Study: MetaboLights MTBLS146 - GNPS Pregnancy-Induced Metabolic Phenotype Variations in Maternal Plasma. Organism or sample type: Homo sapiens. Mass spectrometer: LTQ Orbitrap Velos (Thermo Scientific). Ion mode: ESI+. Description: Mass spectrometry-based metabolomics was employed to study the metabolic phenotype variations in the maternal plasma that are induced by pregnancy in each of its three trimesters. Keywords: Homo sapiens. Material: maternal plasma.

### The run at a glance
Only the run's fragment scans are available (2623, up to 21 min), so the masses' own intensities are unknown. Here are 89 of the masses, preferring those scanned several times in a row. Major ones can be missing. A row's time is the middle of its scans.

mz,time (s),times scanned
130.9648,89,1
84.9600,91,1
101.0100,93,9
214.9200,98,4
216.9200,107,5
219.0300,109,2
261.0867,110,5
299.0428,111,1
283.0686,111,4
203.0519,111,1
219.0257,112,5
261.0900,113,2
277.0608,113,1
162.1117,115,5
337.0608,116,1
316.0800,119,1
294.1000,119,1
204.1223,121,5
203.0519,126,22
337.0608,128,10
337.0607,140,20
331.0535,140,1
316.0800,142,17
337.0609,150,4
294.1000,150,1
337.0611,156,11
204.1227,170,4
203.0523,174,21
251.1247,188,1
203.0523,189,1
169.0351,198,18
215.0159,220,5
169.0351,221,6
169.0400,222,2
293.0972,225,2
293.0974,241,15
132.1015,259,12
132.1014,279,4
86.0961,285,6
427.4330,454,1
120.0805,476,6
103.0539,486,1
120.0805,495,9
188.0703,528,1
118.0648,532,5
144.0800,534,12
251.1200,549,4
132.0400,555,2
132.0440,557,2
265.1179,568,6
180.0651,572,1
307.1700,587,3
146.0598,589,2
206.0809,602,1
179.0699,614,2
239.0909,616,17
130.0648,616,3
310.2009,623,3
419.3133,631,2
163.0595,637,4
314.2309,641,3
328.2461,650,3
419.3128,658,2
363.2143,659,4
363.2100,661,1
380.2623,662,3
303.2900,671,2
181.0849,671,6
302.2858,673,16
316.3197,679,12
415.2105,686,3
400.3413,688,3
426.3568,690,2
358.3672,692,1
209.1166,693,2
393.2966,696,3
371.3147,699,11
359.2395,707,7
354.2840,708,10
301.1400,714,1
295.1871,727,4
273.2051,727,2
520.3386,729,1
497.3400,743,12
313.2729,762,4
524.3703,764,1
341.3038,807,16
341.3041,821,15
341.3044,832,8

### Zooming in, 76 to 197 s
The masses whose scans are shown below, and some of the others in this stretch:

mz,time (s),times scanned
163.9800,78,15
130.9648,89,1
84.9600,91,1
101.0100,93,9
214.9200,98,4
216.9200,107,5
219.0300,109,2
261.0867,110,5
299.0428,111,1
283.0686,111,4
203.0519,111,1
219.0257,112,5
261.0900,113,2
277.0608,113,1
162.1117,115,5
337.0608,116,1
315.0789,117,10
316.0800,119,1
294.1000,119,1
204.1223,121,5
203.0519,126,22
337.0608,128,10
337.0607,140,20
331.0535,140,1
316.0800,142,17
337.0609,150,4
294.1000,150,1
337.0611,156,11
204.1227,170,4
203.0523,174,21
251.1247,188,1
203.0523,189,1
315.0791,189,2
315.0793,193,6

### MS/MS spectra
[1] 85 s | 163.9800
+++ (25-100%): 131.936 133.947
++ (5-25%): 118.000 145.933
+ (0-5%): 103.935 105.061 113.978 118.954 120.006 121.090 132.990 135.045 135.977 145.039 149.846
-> Likely inorganic or metal-containing ion. This scan alone may not settle the call. (p = 0.78)

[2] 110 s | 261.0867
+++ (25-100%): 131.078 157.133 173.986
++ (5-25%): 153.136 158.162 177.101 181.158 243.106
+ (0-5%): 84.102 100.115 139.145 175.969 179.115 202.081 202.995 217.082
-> Likely 4-(2-Hydroxyethyl)-1-piperazineethanesulfonic acid, O=S(=O)(O)CCN1CCN(CCO)CC1 (C8H18N2O4S, [M+Na]+). (p = 0.87). Class: Diazinanes. This scan alone may not settle the call.
Ranked candidates for C8H18N2O4S [M+Na]+:
4-(2-Hydroxyethyl)-1-piperazineethanesulfonic acid, O=S(=O)(O)CCN1CCN(CCO)CC1, p=0.87
something else, p=0.13
Peak formulas, by exact mass:
153.136: C7H18N2Na+
157.133: C8H17N2O+ from *CCN1CCN(CCO)CC1

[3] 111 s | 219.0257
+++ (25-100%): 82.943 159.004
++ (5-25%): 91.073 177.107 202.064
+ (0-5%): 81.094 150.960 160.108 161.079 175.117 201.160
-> Likely inorganic or metal-containing ion. This scan alone may not settle the call. (p = 0.78)

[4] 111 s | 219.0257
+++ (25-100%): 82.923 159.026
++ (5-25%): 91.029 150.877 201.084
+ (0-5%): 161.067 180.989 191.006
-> Likely inorganic or metal-containing ion. This scan alone may not settle the call. (p = 0.78)

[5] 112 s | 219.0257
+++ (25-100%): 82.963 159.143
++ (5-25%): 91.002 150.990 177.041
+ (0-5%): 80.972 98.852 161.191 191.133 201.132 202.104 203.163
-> Likely inorganic or metal-containing ion. This scan alone may not settle the call. (p = 0.77)

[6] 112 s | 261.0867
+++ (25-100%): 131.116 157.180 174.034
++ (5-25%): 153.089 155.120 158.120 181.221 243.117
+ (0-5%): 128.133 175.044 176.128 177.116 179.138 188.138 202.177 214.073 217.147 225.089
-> The ion is C8H18N2NaO4S+. This scan alone may not settle the call. Much of the strong signal is not assigned to this ion.

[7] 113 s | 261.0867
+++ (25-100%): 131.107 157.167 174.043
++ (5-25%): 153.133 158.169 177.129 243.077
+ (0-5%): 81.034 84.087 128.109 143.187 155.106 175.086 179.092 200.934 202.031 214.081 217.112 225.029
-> The ion is C8H18N2NaO4S+. This scan alone may not settle the call. Much of the strong signal is not assigned to this ion.

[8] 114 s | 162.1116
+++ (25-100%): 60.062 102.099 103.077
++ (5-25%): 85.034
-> Tentative composition C7H16NO3+. This scan alone may not settle the call. Much of the strong signal is not assigned to this ion.

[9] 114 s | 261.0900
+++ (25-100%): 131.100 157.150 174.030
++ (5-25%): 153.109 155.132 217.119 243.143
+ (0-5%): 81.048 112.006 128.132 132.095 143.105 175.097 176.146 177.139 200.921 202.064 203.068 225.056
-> The ion is C8H18N2NaO4S+. This scan alone may not settle the call. Much of the strong signal is not assigned to this ion.

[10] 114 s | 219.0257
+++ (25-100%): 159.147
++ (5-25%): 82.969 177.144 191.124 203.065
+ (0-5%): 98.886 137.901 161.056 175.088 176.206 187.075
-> Likely inorganic or metal-containing ion. This scan alone may not settle the call. (p = 0.78)

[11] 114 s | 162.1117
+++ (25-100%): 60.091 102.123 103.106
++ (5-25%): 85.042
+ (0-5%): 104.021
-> Tentative composition C7H16NO3+. This scan alone may not settle the call. Much of the strong signal is not assigned to this ion.

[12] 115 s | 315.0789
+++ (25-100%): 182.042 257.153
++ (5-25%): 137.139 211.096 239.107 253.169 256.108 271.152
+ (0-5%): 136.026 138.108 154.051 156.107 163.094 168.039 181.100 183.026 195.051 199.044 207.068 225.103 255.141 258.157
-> Tentative composition C10H16N2NaO8+. This scan alone may not settle the call. Much of the strong signal is not assigned to this ion.

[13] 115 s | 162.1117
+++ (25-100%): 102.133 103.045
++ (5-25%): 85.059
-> Tentative composition C7H16NO3+. This scan alone may not settle the call. Much of the strong signal is not assigned to this ion.

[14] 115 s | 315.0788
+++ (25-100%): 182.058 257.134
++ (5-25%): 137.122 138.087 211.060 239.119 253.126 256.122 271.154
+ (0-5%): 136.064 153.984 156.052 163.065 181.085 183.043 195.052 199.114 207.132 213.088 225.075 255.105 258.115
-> Tentative composition C10H16N2NaO8+. This scan alone may not settle the call. Much of the strong signal is not assigned to this ion.

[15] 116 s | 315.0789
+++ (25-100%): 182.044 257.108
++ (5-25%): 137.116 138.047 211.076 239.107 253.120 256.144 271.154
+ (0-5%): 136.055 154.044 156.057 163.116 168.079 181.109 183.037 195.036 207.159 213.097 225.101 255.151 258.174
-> The ion is C10H16N2NaO8+. This scan alone may not settle the call. Much of the strong signal is not assigned to this ion.

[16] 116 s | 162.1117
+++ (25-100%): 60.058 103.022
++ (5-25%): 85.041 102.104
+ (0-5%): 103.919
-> Tentative composition C7H16NO3+. This scan alone may not settle the call. (p = 0.83)

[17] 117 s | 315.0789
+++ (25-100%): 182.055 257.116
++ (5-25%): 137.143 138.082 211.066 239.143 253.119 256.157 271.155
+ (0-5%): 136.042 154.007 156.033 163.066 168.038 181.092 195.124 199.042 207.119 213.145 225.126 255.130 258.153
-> Tentative composition C10H16N2NaO8+. This scan alone may not settle the call. Much of the strong signal is not assigned to this ion.

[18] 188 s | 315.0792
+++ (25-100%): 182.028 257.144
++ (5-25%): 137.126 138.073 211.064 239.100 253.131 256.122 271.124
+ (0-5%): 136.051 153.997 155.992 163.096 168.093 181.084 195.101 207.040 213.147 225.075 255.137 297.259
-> Tentative composition C10H16N2NaO8+. This scan alone may not settle the call. Much of the strong signal is not assigned to this ion.

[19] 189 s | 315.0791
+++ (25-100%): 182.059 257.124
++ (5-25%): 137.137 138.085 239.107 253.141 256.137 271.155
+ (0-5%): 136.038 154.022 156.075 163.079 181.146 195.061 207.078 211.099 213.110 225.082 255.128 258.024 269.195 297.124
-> Tentative composition C10H16N2NaO8+. This scan alone may not settle the call. Much of the strong signal is not assigned to this ion.

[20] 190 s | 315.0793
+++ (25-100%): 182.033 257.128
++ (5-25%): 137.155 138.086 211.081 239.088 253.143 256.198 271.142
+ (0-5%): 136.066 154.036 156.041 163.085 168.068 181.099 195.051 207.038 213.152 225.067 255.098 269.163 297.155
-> Tentative composition C10H16N2NaO8+. This scan alone may not settle the call. Much of the strong signal is not assigned to this ion.

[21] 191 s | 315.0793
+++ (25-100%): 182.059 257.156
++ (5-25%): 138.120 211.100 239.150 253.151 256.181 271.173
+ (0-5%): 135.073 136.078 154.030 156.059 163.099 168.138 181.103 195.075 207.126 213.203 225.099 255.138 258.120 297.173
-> Tentative composition C10H16N2NaO8+. This scan alone may not settle the call. Much of the strong signal is not assigned to this ion.

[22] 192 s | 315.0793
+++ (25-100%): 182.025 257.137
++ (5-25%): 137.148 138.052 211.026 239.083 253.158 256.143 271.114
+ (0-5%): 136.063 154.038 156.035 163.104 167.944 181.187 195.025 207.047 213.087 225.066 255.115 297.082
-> The ion is C10H16N2NaO8+. This scan alone may not settle the call. Much of the strong signal is not assigned to this ion.

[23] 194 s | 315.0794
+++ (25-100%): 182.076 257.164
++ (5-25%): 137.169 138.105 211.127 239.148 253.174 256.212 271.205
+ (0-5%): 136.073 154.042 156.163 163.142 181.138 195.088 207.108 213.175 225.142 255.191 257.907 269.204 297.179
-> Tentative composition C10H16N2NaO8+. This scan alone may not settle the call. Much of the strong signal is not assigned to this ion.

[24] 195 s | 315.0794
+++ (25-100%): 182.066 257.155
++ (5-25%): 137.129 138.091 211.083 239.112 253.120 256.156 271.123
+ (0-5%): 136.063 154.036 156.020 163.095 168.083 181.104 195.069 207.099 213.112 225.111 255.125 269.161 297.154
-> The ion is C10H16N2NaO8+. This scan alone may not settle the call. Much of the strong signal is not assigned to this ion.

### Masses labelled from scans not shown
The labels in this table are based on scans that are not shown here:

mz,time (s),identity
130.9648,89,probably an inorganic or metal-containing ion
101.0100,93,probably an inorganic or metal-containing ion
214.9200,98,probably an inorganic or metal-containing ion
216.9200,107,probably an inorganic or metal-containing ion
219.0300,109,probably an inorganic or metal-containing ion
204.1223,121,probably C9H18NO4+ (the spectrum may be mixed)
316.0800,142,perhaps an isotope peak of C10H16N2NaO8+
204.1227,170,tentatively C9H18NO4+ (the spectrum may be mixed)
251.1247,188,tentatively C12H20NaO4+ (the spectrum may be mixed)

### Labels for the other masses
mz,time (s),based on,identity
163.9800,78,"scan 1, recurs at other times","probably an inorganic or metal-containing ion (perhaps background, or a peak's tail)"
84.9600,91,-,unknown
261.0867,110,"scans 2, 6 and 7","likely 4-(2-Hydroxyethyl)-1-piperazineethanesulfonic acid, C8H18N2O4S [M+Na]+, usually a lab contaminant"
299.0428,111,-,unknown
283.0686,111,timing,"probably [M+2Na-H]+ of the molecule that gives 261.0867 (C8H18N2O4S), usually a lab contaminant"
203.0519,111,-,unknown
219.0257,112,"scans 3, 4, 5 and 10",probably an inorganic or metal-containing ion
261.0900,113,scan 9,probably C8H18N2NaO4S+ (the spectrum may be mixed)
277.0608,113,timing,"probably [M+K]+ of the molecule that gives 261.0867 (C8H18N2O4S), usually a lab contaminant"
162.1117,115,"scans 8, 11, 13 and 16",tentatively C7H16NO3+ (the spectrum may be mixed)
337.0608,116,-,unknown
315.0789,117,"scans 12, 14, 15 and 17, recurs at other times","tentatively C10H16N2NaO8+ (the spectrum may be mixed) (perhaps background, or a peak's tail)"
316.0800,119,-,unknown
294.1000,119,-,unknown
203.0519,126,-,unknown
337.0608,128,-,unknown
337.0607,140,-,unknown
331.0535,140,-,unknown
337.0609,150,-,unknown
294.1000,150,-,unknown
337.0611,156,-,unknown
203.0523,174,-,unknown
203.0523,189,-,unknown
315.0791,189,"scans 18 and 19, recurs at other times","tentatively C10H16N2NaO8+ (the spectrum may be mixed) (perhaps background, or a peak's tail)"
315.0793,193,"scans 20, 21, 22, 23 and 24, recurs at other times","tentatively C10H16N2NaO8+ (the spectrum may be mixed) (perhaps background, or a peak's tail)"

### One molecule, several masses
- At 110 s, 3 masses probably come from one molecule, likely 4-(2-Hydroxyethyl)-1-piperazineethanesulfonic acid (C8H18N2O4S), usually a lab contaminant: 261.0867 [M+Na]+, 277.0608 [M+K]+ and 283.0686 [M+2Na-H]+.